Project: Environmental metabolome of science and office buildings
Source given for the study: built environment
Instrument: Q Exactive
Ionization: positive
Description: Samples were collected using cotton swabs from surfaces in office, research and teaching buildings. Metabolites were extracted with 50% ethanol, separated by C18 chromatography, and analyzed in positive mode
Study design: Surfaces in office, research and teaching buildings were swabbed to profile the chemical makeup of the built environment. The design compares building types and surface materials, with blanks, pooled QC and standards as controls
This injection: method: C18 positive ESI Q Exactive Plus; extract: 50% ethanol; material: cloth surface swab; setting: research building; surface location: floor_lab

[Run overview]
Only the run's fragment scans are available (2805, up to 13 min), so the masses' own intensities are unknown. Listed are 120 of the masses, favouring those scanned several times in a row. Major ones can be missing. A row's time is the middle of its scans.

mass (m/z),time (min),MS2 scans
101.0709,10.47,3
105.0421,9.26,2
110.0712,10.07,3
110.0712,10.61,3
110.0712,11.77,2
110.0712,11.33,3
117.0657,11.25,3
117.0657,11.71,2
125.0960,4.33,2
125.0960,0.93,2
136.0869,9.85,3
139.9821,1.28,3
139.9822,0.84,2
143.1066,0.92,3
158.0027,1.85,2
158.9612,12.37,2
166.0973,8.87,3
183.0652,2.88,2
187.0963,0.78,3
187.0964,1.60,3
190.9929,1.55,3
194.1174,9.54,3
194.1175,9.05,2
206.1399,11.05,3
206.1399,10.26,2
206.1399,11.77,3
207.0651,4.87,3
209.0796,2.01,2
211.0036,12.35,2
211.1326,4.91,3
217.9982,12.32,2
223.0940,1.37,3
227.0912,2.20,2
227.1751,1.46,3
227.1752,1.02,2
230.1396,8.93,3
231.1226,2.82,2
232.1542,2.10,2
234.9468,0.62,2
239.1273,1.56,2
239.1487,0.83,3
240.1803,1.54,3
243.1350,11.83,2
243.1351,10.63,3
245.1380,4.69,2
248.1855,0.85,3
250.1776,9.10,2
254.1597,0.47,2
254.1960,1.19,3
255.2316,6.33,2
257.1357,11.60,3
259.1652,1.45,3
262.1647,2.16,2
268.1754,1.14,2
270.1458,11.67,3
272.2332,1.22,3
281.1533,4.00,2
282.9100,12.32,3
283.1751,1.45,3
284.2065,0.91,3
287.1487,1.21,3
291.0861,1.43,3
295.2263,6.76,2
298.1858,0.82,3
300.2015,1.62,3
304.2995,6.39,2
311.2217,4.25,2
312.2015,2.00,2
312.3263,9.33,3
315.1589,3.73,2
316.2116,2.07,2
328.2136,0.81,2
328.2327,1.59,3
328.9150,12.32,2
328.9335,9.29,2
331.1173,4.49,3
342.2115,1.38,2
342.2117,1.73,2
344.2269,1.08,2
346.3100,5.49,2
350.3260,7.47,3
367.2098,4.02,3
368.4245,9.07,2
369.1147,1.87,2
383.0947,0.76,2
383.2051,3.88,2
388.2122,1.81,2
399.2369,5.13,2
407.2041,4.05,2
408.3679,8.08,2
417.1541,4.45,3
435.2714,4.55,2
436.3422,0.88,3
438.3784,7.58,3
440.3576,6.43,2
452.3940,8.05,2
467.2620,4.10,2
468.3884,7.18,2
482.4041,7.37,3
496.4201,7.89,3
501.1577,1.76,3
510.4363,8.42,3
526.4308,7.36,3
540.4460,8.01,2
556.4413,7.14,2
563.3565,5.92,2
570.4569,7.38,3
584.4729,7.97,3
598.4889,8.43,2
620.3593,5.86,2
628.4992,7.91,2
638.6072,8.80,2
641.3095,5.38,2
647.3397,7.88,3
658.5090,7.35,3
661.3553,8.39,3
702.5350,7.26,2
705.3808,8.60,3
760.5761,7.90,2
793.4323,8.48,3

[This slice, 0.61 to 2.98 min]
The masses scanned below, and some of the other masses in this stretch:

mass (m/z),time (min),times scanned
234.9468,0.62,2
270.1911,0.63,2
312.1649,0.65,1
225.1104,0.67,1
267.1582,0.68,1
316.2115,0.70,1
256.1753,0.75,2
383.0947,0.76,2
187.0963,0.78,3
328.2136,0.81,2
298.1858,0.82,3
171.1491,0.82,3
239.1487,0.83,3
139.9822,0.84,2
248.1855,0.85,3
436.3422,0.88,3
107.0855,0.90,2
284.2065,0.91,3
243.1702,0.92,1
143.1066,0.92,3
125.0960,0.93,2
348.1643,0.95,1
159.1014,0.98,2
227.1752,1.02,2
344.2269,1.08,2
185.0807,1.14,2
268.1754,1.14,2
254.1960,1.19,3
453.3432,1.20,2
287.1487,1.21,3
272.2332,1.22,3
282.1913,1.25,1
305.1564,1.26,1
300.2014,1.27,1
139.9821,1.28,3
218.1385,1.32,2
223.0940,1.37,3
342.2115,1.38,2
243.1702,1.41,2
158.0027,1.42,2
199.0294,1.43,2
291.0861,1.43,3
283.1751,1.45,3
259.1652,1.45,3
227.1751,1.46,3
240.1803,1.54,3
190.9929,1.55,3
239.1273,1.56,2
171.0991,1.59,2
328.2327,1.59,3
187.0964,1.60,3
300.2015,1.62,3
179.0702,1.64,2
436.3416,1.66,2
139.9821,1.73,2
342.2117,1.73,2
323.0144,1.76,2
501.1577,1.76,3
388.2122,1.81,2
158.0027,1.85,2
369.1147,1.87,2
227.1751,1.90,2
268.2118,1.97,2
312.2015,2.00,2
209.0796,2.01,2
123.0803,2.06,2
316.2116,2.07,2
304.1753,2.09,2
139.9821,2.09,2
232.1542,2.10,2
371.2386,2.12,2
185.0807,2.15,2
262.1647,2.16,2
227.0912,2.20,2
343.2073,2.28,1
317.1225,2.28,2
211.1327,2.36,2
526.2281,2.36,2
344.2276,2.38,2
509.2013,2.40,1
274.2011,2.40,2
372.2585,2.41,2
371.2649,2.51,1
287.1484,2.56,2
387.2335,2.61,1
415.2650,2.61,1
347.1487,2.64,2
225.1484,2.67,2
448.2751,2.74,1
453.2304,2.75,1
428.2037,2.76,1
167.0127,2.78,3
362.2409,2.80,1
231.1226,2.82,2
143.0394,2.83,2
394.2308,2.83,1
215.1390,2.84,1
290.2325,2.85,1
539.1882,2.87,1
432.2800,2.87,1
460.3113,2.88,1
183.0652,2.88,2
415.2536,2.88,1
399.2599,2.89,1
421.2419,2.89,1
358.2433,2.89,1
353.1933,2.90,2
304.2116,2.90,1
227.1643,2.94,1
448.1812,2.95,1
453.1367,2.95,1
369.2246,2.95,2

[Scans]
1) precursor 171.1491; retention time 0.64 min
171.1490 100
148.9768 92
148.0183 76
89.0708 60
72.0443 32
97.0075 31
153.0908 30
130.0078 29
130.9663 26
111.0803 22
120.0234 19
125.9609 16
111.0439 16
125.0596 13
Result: Composition C9H19N2O+; not identified further. A better scan would help confirm this. Some main peaks are unassigned, so the spectrum may be mixed.

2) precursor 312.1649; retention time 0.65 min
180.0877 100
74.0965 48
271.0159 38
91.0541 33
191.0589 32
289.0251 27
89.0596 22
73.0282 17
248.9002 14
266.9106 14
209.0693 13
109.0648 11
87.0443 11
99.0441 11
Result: Tentative composition C12H26NO8+. A better scan would help confirm this.

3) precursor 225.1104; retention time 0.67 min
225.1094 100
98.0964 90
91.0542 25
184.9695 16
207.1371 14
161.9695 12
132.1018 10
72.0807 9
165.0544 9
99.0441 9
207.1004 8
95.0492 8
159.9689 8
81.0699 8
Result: Tentative composition C10H18NaO4+. A better scan would help confirm this.

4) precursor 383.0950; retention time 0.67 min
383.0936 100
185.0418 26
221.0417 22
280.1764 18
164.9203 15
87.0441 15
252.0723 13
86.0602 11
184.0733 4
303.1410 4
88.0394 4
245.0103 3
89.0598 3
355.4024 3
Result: Ion C15H20NaO10+, likely [M+Na]+ of C15H20O10; structure open. A better scan would help confirm this.
Structure candidates for C15H20O10 [M+Na]+, most likely first: Benzoic acid + 1O, 2MeO, O-Hex, COc1cc(C(=O)OC2OC(CO)C(O)C(O)C2O)cc(OC)c1O 0.10; Glucosyringic acid, COc1cc(C(=O)O)cc(OC)c1OC1OC(CO)C(O)C(O)C1O 0.08; COc1cc(C(=O)OC2OC(CO)C(O)C(O)C2O)cc(O)c1OC 0.03; none of these 0.79
Peak formulas, by exact mass: 383.0936 C15H20NaO10+ precursor; 221.0417 C9H10NaO5+ (C6H10O5 lost); 185.0418 C6H10NaO5+ (C9H10O5 lost); 89.0598 C4H9O2+; 87.0441 C4H7O2+

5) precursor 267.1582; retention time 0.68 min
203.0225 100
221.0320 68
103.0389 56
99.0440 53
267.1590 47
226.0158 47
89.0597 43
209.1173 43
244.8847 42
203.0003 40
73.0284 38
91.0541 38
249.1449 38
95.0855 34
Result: Ion C15H23O4+, likely [M+H]+ of C15H22O4; structure open. A better scan would help confirm this.
Peak formulas, by exact mass: 267.1590 C15H23O4+ precursor; 209.1173 C12H17O3+ (C3H6O lost); 103.0389 C4H7O3+ (C11H16O lost); 99.0440 C5H7O2+ (C10H16O2 lost); 95.0855 C7H11+ (C8H12O4 lost); 91.0541 C7H7+ (C8H16O4 lost); 73.0284 C3H5O2+ (C12H18O2 lost)

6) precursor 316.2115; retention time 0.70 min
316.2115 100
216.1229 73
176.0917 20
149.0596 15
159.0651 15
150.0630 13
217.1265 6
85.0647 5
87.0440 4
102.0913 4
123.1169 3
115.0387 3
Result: Tentative composition C16H30NO5+.
Structure candidates for C16H29NO5 [M+H]+, most likely first: COC(=O)CCC(=O)OCCN1C(C)(C)CC(O)CC1(C)C 0.42; none of these 0.58
Peak formulas, by exact mass: 316.2115 C16H30NO5+ precursor; 216.1229 C10H18NO4+ (C6H12O lost); 176.0917 C7H14NO4+ (C9H16O lost); 159.0651 C7H11O4+ (C9H19NO lost); 149.0596 C9H9O2+; 123.1169 C9H15+ (C7H15NO5 lost); 115.0387 C5H7O3+; 102.0913 C5H12NO+; 87.0440 C4H7O2+; 85.0647 C5H9O+

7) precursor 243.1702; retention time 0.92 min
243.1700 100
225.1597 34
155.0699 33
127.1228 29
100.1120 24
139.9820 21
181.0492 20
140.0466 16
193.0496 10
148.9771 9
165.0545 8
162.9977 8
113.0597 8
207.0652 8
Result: Tentative composition C12H23N2O3+.
Peak formulas, by exact mass: 243.1700 C12H23N2O3+ precursor; 225.1597 C12H21N2O2+ (H2O lost); 155.0699 C8H11O3+ (C4H12N2 lost); 140.0466 C7H8O3+•; 127.1228 C7H15N2+ (C5H8O3 lost); 113.0597 C6H9O2+ (C6H14N2O lost); 100.1120 C6H14N+ (C6H9NO3 lost)

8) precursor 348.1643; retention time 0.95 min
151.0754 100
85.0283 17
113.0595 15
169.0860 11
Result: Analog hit: 3-[4-[(2S,3R,4S,5S,6R)-3,4,5-trihydroxy-6-(hydroxymethyl)oxan-2-yl]oxyphenyl]prop-2-enoic acid | O=C(O)C=Cc1ccc(OC2OC(CO)C(O)C(O)C2O)cc1 | [M+NH4]+ | delta +4.0313 | +H4. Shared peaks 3, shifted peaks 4. So [M+NH4]+ of C15H22O8. Probably four more hydrogens; the site is not known. Treat the relationship as a lead only.
Peak formulas, by exact mass: 169.0860 C9H13O3+ (C6H13NO5 lost); 151.0754 C9H11O2+ (C6H15NO6 lost); 113.0595 C6H9O2+; 85.0283 C4H5O2+

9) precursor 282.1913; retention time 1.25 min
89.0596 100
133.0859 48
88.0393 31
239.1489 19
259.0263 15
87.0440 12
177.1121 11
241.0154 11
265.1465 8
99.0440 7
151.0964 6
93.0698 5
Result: Composition C12H28NO6+; not identified further.
Peak formulas, by exact mass: 239.1489 C10H23O6+ (C2H5N lost); 177.1121 C8H17O4+ (C4H11NO2 lost); 151.0964 C6H15O4+ (C6H13NO2 lost); 133.0859 C6H13O3+ (C6H15NO3 lost); 99.0440 C5H7O2+; 93.0698 C7H9+; 89.0596 C4H9O2+ (C8H19NO4 lost); 87.0440 C4H7O2+

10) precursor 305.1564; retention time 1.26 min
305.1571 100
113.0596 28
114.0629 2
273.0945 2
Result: Likely Hexaethylene glycol, OCCOCCOCCOCCOCCOCCO (C12H26O7, [M+Na]+). Likely class: Organooxygen compounds. This ion alone may not settle the call.
Peak formulas, by exact mass: 305.1571 C12H26NaO7+ precursor; 113.0596 C6H9O2+

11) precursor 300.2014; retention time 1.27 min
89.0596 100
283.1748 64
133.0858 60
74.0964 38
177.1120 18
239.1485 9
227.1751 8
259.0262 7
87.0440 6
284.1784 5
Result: Appears at about the same time as scan 10, and together they fit one molecule, C12H26O7, as [M+Na]+ there and [M+NH4]+ here. So this ion is probably C12H30NO7+.
Peak formulas, by exact mass: 283.1748 C12H27O7+ (NH3 lost); 239.1485 C10H23O6+ (C2H7NO lost); 133.0858 C6H13O3+; 89.0596 C4H9O2+; 87.0440 C4H7O2+

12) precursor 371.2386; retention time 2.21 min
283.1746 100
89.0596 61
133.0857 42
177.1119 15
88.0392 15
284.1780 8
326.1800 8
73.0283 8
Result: Ion C15H35N2O8+, likely [M+NH4]+ of C15H31NO8; structure open.
Structure candidates for C15H31NO8 [M+NH4]+, most likely first: CC(N)C(=O)OCCOCCOCCOCCOCCOCCO (in silico) 0.07; CCNC(=O)OCCOCCOCCOCCOCCOCCO (in silico) 0.06; none of these 0.87
Peak formulas, by exact mass: 326.1800 C13H28NO8+ (C2H7N lost); 283.1746 C12H27O7+ (C3H8N2O lost); 177.1119 C8H17O4+ (C7H18N2O4 lost); 133.0857 C6H13O3+; 89.0596 C4H9O2+; 88.0392 C3H6NO2+; 73.0283 C3H5O2+

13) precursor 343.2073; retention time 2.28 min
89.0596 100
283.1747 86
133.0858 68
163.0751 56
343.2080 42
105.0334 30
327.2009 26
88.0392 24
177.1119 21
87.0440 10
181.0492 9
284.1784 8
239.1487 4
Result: By mass alone: 133.0858 C6H13O3+, 89.0596 C4H9O2+, 88.0392 C3H6NO2+, 87.0440 C4H7O2+. Often a marker: 133.0858 (polyethylene glycol unit), 89.0596 (polyethylene glycol unit); isomers are possible. Ranked ion formulas (unconfirmed): C13H31N2O8+ 0.15.

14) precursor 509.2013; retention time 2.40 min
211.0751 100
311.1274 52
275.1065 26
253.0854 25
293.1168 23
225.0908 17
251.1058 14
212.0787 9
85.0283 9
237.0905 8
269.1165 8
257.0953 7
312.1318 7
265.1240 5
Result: Ion C25H33O11+, likely [M+H]+ of C25H32O11; structure open.
Peak formulas, by exact mass: 311.1274 C19H19O4+ (C6H14O7 lost); 275.1065 C19H15O2+; 269.1165 C17H17O3+; 257.0953 C19H13O+; 253.0854 C16H13O3+; 251.1058 C17H15O2+; 237.0905 C16H13O2+; 225.0908 C15H13O2+; 211.0751 C14H11O2+; 85.0283 C4H5O2+

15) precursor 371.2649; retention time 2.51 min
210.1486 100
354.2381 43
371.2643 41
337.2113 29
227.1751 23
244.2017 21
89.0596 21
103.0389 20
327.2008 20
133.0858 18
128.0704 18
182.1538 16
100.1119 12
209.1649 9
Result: Ion C18H35N4O4+, likely [M+H]+ of C18H34N4O4; structure open.
Structure candidates for C18H34N4O4 [M+H]+, most likely first: N'-[6-[(6-amino-6-oxohexanoyl)amino]hexyl]hexanediamide, NC(=O)CCCCC(=O)NCCCCCCNC(=O)CCCCC(N)=O 0.49; none of these 0.51
Peak formulas, by exact mass: 371.2643 C18H35N4O4+ precursor; 354.2381 C18H32N3O4+ (NH3 lost); 244.2017 C12H26N3O2+ (C6H9NO2 lost); 227.1751 C12H23N2O2+ (C6H12N2O2 lost); 210.1486 C12H20NO2+ (C6H15N3O2 lost); 209.1649 C12H21N2O+ (C6H14N2O3 lost); 182.1538 C11H20NO+ (C7H15N3O3 lost); 128.0704 C6H10NO2+; 103.0389 C4H7O3+; 100.1119 C6H14N+

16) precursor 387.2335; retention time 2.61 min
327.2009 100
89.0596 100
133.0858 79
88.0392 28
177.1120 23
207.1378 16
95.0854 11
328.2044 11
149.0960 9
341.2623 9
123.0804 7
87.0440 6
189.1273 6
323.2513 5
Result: Ion C15H35N2O9+, likely [M+NH4]+ of C15H31NO9; structure open.
Structure candidates for C15H31NO9 [M+NH4]+, most likely first: NC(=O)OCCOCCOCCOCCOCCOCCOCCO (in silico) 0.20; none of these 0.80
Peak formulas, by exact mass: 327.2009 C14H31O8+ (CH4N2O lost); 207.1378 C13H19O2+; 189.1273 C13H17O+; 177.1120 C8H17O4+; 149.0960 C10H13O+; 133.0858 C6H13O3+; 123.0804 C8H11O+; 95.0854 C7H11+; 89.0596 C4H9O2+; 88.0392 C3H6NO2+; 87.0440 C4H7O2+

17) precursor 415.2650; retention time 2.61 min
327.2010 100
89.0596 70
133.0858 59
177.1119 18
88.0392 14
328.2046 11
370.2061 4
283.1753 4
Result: By mass alone: 133.0858 C6H13O3+, 89.0596 C4H9O2+, 88.0392 C3H6NO2+. Often a marker: 133.0858 (polyethylene glycol unit), 89.0596 (polyethylene glycol unit); isomers are possible. Ranked ion formulas (unconfirmed): C17H39N2O9+ 0.22.

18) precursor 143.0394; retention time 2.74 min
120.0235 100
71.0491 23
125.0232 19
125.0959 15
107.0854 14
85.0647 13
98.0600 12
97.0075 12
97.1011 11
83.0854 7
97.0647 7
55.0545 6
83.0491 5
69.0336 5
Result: By mass alone: 98.0600 C5H8NO+, 97.0647 C6H9O+, 83.0491 C5H7O+, 71.0491 C4H7O+.

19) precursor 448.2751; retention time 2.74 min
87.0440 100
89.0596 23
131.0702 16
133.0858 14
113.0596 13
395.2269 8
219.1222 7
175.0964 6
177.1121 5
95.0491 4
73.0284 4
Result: Tentative composition C18H42NO11+.
Peak formulas, by exact mass: 395.2269 C18H35O9+ (2 H2O + NH3 lost); 219.1222 C10H19O5+; 177.1121 C8H17O4+; 175.0964 C8H15O4+; 133.0858 C6H13O3+; 131.0702 C6H11O3+; 113.0596 C6H9O2+; 95.0491 C6H7O+; 89.0596 C4H9O2+; 87.0440 C4H7O2+; 73.0284 C3H5O2+

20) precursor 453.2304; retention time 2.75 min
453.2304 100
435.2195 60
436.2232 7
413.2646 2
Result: Mass differences fit H2O to 435.2195. Ranked ion formulas (unconfirmed): C18H38NaO11+ 0.44.

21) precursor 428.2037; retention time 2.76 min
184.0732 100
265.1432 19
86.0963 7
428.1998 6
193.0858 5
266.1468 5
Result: A weak lead: LPC 9:1;O2, C17H34NO9P, [M+H]+.
Peak formulas, by exact mass: 428.1998 C17H35NO9P+ precursor; 265.1432 C15H21O4+; 193.0858 C11H13O3+; 184.0732 C5H15NO4P+; 86.0963 C5H12N+

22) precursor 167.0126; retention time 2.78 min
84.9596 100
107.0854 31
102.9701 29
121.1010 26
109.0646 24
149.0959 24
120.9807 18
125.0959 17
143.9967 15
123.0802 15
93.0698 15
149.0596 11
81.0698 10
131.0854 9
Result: Likely inorganic or metal-containing ion. A better scan would help confirm this.

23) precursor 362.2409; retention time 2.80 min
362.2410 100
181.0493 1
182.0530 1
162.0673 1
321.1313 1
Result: Ion C18H33N3NaO3+, likely [M+Na]+ of C18H33N3O3; structure open. This ion alone may not settle the call.
Peak formulas, by exact mass: 362.2410 C18H33N3NaO3+ precursor; 182.0530 C5H9N3NaO3+ (C13H24 lost); 162.0673 C10H10O2+•

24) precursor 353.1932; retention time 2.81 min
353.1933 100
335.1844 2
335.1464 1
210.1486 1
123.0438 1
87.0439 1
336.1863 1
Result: Tentative composition C17H30NaO6+. A better scan would help confirm this.

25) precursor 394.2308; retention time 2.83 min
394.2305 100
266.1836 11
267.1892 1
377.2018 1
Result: Composition C18H33N3NaO5+; not identified further.
Peak formulas, by exact mass: 394.2305 C18H33N3NaO5+ precursor; 266.1836 C12H25N3NaO2+ (C6H8O3 lost)

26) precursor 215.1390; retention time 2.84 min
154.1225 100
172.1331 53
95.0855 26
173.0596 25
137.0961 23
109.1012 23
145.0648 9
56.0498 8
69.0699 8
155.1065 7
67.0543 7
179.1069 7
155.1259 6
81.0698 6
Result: [M+H]+ of C10H18N2O3; a weak lead is Dethiobiotin, CC1NC(=O)NC1CCCCCC(=O)O or something close to it.
Structure candidates for C10H18N2O3 [M+H]+, most likely first: Dethiobiotin, CC1NC(=O)NC1CCCCCC(=O)O 0.48; 2-[1-[(carbamoylamino)methyl]cyclohexyl]acetic acid, NC(=O)NCC1(CC(=O)O)CCCCC1 0.11; none of these 0.41
Peak formulas, by exact mass: 172.1331 C9H18NO2+ (HNCO lost); 155.1065 C9H15O2+ (CH4N2O lost); 154.1225 C9H16NO+ (CH3NO2 lost); 137.0961 C9H13O+ (CH6N2O2 lost); 109.1012 C8H13+ (C2H6N2O3 lost); 95.0855 C7H11+ (C3H8N2O3 lost); 81.0698 C6H9+ (C4H10N2O3 lost); 69.0699 C5H9+ (C5H10N2O3 lost); 67.0543 C5H7+ (C5H12N2O3 lost); 56.0498 C3H6N+ (C7H13NO3 lost)

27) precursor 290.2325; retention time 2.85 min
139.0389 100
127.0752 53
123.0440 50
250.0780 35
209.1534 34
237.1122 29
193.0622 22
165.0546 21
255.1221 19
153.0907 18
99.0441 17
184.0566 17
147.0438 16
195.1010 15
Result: Tentative composition C15H32NO4+.

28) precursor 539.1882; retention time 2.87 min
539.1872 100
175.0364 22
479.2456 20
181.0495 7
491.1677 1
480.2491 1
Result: Ion C27H32NaO10+, likely [M+Na]+ of C27H32O10; structure open.
Structure candidates for C27H32O10 [M+Na]+, most likely first: COc1cc(C(O)C(CO)Oc2ccc(C(O)C(CO)c3ccc(O)c(OC)c3)cc2OC)ccc1O 0.24; none of these 0.76
Peak formulas, by exact mass: 539.1872 C27H32NaO10+ precursor; 491.1677 C26H28NaO8+ (CH4O2 lost); 181.0495 C9H9O4+; 175.0364 C8H8NaO3+

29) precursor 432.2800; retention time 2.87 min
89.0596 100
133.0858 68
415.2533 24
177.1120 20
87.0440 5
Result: Likely Nonaethylene glycol, OCCOCCOCCOCCOCCOCCOCCOCCOCCO (C18H38O10, [M+NH4]+). Likely class: Organooxygen compounds.
Structure candidates for C18H38O10 [M+NH4]+, most likely first: Nonaethylene glycol, OCCOCCOCCOCCOCCOCCOCCOCCOCCO 0.88; none of these 0.12
Peak formulas, by exact mass: 415.2533 C18H39O10+ (NH3 lost); 177.1120 C8H17O4+; 133.0858 C6H13O3+; 89.0596 C4H9O2+; 87.0440 C4H7O2+

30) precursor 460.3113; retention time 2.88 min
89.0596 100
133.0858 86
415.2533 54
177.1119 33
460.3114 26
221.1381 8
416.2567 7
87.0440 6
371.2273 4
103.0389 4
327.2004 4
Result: [M+NH4]+ of C20H42O10; best candidate, uncertain: PEG-10EO, CCOCCOCCOCCOCCOCCOCCOCCOCCOCCO. Likely class: Organooxygen compounds.
Structure candidates for C20H42O10 [M+NH4]+, most likely first: PEG-10EO, CCOCCOCCOCCOCCOCCOCCOCCOCCOCCO 0.55; none of these 0.45
Peak formulas, by exact mass: 460.3114 C20H46NO10+ precursor; 415.2533 C18H39O10+ (C2H7N lost); 371.2273 C16H35O9+ (C4H11NO lost); 327.2004 C14H31O8+ (C6H15NO2 lost); 221.1381 C10H21O5+; 177.1119 C8H17O4+; 133.0858 C6H13O3+; 103.0389 C4H7O3+; 89.0596 C4H9O2+; 87.0440 C4H7O2+

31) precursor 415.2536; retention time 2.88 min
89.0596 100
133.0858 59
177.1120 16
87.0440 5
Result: Appears at about the same time as scan 29, and together they fit one molecule, C18H38O10, as [M+NH4]+ there and [M+H]+ here. [M+H]+, C18H38O10, OCCOCCOCCOCCOCCOCCOCCOCCOCCO, Nonaethylene glycol [level 2]. Belongs to Organooxygen compounds.
Peak formulas, by exact mass: 177.1120 C8H17O4+; 133.0858 C6H13O3+; 89.0596 C4H9O2+; 87.0440 C4H7O2+

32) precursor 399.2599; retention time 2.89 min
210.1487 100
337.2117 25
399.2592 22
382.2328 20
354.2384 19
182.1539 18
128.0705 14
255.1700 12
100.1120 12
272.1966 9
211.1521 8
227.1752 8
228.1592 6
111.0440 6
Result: Ion C19H35N4O5+, likely [M+H]+ of C19H34N4O5; structure open. Likely class: Carboxylic acids and derivatives.
Peak formulas, by exact mass: 399.2592 C19H35N4O5+ precursor; 382.2328 C19H32N3O5+ (NH3 lost); 354.2384 C18H32N3O4+ (CH3NO lost); 337.2117 C18H29N2O4+ (CH6N2O lost); 272.1966 C13H26N3O3+ (C6H9NO2 lost); 255.1700 C13H23N2O3+ (C6H12N2O2 lost); 228.1592 C12H22NO3+ (C7H13N3O2 lost); 227.1752 C12H23N2O2+ (C7H12N2O3 lost); 210.1487 C12H20NO2+ (C7H15N3O3 lost); 182.1539 C11H20NO+; 128.0705 C6H10NO2+; 111.0440 C6H7O2+; 100.1120 C6H14N+

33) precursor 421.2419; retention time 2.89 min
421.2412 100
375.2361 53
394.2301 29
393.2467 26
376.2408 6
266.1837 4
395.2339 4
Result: Elutes with scan 32, and the two masses fit one molecule, C19H34N4O5, as [M+H]+ there and [M+Na]+ here. That would make the ion C19H34N4NaO5+.
Peak formulas, by exact mass: 421.2412 C19H34N4NaO5+ precursor; 394.2301 C18H33N3NaO5+ (HCN lost); 393.2467 C18H34N4NaO4+ (CO lost); 375.2361 C18H32N4NaO3+ (CH2O2 lost); 266.1837 C12H25N3NaO2+ (C7H9NO3 lost)

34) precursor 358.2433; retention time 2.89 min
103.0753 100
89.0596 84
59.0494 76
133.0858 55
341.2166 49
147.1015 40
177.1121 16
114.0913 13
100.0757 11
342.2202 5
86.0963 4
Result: Likely COCCOCCOCCOCCOCCOCCOCCO (C15H32O8, [M+NH4]+).
Structure candidates for C15H32O8 [M+NH4]+, most likely first: COCCOCCOCCOCCOCCOCCOCCO 0.74; none of these 0.26
Peak formulas, by exact mass: 341.2166 C15H33O8+ (NH3 lost); 177.1121 C8H17O4+; 147.1015 C7H15O3+; 133.0858 C6H13O3+; 103.0753 C5H11O2+; 89.0596 C4H9O2+; 59.0494 C3H7O+

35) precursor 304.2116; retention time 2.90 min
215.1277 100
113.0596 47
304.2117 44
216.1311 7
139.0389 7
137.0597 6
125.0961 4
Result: Tentative composition C15H30NO5+. A better scan would help confirm this.
Peak formulas, by exact mass: 304.2117 C15H30NO5+ precursor; 215.1277 C11H19O4+ (C4H11NO lost); 139.0389 C7H7O3+; 137.0597 C8H9O2+; 125.0961 C8H13O+ (C7H17NO4 lost); 113.0596 C6H9O2+ (C9H21NO3 lost)

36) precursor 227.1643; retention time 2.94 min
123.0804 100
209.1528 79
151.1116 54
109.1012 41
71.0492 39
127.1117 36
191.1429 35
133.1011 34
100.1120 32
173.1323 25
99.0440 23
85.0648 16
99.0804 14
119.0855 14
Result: Ion C13H23O3+, likely [M+H]+ of C13H22O3; structure open.
Structure candidates for C13H22O3 [M+H]+, most likely first: 6,6-dimethyl-2,5,10-undecanetrione, CC(=O)CCCC(C)(C)C(=O)CCC(C)=O 0.16; none of these 0.84
Peak formulas, by exact mass: 209.1528 C13H21O2+ (H2O lost); 191.1429 C13H19O+ (2 H2O lost); 173.1323 C13H17+ (3 H2O lost); 151.1116 C10H15O+ (C3H8O2 lost); 133.1011 C10H13+; 127.1117 C8H15O+ (C5H8O2 lost); 123.0804 C8H11O+ (C5H12O2 lost); 119.0855 C9H11+; 109.1012 C8H13+ (C5H10O3 lost); 99.0804 C6H11O+ (C7H12O2 lost); 99.0440 C5H7O2+ (C8H16O lost); 85.0648 C5H9O+ (C8H14O2 lost); 71.0492 C4H7O+ (C9H16O2 lost)

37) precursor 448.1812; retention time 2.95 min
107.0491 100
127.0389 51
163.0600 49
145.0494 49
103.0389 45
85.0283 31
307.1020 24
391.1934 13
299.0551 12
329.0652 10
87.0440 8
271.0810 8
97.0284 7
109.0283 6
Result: Ion C19H30NO11+, likely [M+NH4]+ of C19H26O11; structure open. Likely class: Saccharolipids.
Structure candidates for C19H26O11 [M+NH4]+, most likely first: COc1ccc(OC2OC(COC(=O)CC(C)(O)CC(=O)O)C(O)C(O)C2O)cc1 (in silico) 0.11; none of these 0.89
Peak formulas, by exact mass: 307.1020 C12H19O9+ (C7H11NO2 lost); 271.0810 C12H15O7+ (C7H15NO4 lost); 163.0600 C6H11O5+; 145.0494 C6H9O4+; 127.0389 C6H7O3+; 109.0283 C6H5O2+; 107.0491 C7H7O+; 103.0389 C4H7O3+; 97.0284 C5H5O2+; 87.0440 C4H7O2+; 85.0283 C4H5O2+

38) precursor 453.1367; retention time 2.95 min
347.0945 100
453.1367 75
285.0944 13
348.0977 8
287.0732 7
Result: Appears at about the same time as scan 37, and the two masses fit one molecule, C19H26O11, as [M+NH4]+ there and [M+Na]+ here. The ion is then C19H26NaO11+.
Peak formulas, by exact mass: 453.1367 C19H26NaO11+ precursor; 347.0945 C12H20NaO10+ (C7H6O lost); 287.0732 C10H16NaO8+ (C9H10O3 lost); 285.0944 C11H18NaO7+ (C8H8O4 lost)

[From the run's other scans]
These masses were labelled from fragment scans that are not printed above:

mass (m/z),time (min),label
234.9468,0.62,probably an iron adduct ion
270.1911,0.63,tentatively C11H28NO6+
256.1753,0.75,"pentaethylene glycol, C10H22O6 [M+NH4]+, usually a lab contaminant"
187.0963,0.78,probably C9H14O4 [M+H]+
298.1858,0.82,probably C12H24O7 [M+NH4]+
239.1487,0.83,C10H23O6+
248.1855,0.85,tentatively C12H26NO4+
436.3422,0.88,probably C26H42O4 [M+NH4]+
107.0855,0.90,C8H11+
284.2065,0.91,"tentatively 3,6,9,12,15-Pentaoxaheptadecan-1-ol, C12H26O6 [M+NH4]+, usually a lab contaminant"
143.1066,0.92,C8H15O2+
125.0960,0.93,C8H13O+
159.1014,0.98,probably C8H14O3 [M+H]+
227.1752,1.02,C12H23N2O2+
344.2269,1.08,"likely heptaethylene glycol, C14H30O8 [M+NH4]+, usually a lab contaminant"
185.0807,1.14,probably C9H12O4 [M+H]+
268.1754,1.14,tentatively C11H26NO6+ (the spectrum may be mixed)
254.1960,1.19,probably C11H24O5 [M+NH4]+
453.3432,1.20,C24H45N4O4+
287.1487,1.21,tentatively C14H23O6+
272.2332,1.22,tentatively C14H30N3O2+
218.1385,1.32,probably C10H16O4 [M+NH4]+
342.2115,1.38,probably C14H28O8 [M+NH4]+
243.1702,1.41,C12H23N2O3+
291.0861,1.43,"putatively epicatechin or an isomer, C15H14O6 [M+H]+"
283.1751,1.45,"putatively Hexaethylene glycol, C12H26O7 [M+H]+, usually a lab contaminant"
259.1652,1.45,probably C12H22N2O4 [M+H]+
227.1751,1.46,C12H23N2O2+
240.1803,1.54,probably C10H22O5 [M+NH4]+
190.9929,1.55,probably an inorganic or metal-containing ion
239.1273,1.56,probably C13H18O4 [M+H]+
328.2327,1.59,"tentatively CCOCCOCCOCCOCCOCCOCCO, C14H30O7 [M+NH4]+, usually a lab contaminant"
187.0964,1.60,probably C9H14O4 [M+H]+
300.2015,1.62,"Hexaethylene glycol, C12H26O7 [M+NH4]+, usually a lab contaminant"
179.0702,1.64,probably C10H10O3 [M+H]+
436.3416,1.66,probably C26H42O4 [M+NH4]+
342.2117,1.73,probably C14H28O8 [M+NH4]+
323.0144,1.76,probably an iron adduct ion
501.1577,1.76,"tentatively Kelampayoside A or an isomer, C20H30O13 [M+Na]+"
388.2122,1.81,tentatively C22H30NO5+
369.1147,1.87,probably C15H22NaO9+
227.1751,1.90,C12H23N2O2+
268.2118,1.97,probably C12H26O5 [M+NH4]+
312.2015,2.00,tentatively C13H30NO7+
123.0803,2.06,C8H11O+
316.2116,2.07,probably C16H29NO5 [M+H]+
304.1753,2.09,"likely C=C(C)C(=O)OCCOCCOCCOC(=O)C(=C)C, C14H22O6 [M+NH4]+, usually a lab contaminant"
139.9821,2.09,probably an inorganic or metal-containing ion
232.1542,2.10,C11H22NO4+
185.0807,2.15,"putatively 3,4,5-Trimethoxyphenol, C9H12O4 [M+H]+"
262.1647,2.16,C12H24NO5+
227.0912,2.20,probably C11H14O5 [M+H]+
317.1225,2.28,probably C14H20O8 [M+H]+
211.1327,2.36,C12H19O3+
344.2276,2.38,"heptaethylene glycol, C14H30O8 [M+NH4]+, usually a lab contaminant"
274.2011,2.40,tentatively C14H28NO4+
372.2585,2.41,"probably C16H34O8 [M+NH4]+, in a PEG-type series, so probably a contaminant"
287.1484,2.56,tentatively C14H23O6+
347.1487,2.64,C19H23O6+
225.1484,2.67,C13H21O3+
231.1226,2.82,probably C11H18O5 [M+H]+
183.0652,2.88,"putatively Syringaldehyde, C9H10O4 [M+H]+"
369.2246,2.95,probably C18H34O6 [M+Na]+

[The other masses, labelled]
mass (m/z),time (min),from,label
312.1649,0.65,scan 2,tentatively C12H26NO8+
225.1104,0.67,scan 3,tentatively C10H18NaO4+
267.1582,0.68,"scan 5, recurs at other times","probably C15H22O4 [M+H]+ (perhaps background, or a peak's tail)"
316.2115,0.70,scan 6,tentatively C16H30NO5+
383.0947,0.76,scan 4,probably C15H20O10 [M+Na]+
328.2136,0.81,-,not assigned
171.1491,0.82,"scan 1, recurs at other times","probably C9H19N2O+ (the spectrum may be mixed) (perhaps background, or a peak's tail)"
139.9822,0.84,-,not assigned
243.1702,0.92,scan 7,tentatively C12H23N2O3+
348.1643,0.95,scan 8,probably C15H22O8 [M+NH4]+
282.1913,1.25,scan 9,C12H28NO6+
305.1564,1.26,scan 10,"likely Hexaethylene glycol, C12H26O7 [M+Na]+, usually a lab contaminant"
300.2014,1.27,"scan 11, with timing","probably [M+NH4]+ of the molecule that gives 305.1564 (likely Hexaethylene glycol), usually a lab contaminant"
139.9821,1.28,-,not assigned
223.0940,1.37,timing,probably [M+Na]+ of the molecule that gives 218.1385 (C10H16O4)
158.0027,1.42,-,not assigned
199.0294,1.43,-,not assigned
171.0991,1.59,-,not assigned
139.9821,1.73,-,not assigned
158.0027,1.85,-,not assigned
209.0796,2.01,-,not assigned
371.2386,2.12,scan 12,probably C15H31NO8 [M+NH4]+
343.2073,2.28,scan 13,not assigned
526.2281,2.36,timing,probably [M+NH4]+ of the molecule that gives 509.2013 (C25H32O11)
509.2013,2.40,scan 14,probably C25H32O11 [M+H]+
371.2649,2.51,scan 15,probably C18H34N4O4 [M+H]+
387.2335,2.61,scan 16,probably C15H31NO9 [M+NH4]+
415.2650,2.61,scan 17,not assigned
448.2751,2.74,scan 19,tentatively C18H42NO11+
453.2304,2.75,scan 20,not assigned
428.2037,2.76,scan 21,"tentatively LPC 9:1;O2, C17H34NO9P [M+H]+"
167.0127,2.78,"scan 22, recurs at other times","probably an inorganic or metal-containing ion (perhaps background, or a peak's tail)"
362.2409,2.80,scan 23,probably C18H33N3O3 [M+Na]+
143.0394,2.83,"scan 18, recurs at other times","not assigned (perhaps background, or a peak's tail)"
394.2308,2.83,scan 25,C18H33N3NaO5+
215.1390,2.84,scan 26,"tentatively Dethiobiotin or an isomer, C10H18N2O3 [M+H]+"
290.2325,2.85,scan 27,tentatively C15H32NO4+
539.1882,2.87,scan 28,probably C27H32O10 [M+Na]+
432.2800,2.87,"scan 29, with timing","probably [M+NH4]+ of the molecule that gives 415.2536 (putatively Nonaethylene glycol), usually a lab contaminant"
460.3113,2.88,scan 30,"tentatively PEG-10EO, C20H42O10 [M+NH4]+, usually a lab contaminant"
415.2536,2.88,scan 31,"putatively Nonaethylene glycol, C18H38O10 [M+H]+, usually a lab contaminant"
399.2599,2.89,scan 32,probably C19H34N4O5 [M+H]+
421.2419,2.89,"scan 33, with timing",probably [M+Na]+ of the molecule that gives 399.2599 (C19H34N4O5)
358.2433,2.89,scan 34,"likely COCCOCCOCCOCCOCCOCCOCCO, C15H32O8 [M+NH4]+, usually a lab contaminant"
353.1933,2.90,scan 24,tentatively C17H30NaO6+
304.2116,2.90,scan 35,tentatively C15H30NO5+
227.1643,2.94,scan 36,probably C13H22O3 [M+H]+
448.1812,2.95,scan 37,probably C19H26O11 [M+NH4]+
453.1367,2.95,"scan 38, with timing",probably [M+Na]+ of the molecule that gives 448.1812 (C19H26O11)

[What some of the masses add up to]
- At 1.26 min, 2 masses probably come from one molecule, likely Hexaethylene glycol (C12H26O7), usually a lab contaminant: 305.1564 [M+Na]+ and 300.2014 [M+NH4]+.
- At 1.32 min, 2 masses probably come from one molecule, C10H16O4: 218.1385 [M+NH4]+ and 223.0940 [M+Na]+.
- At 2.40 min, 2 masses probably come from one molecule, C25H32O11: 509.2013 [M+H]+ and 526.2281 [M+NH4]+.
- At 2.88 min, 2 masses probably come from one molecule, putatively Nonaethylene glycol (C18H38O10), usually a lab contaminant: 415.2536 [M+H]+ and 432.2800 [M+NH4]+.
- At 2.89 min, 2 masses probably come from one molecule, C19H34N4O5: 399.2599 [M+H]+ and 421.2419 [M+Na]+.
- At 2.95 min, 2 masses probably come from one molecule, C19H26O11: 448.1812 [M+NH4]+ and 453.1367 [M+Na]+.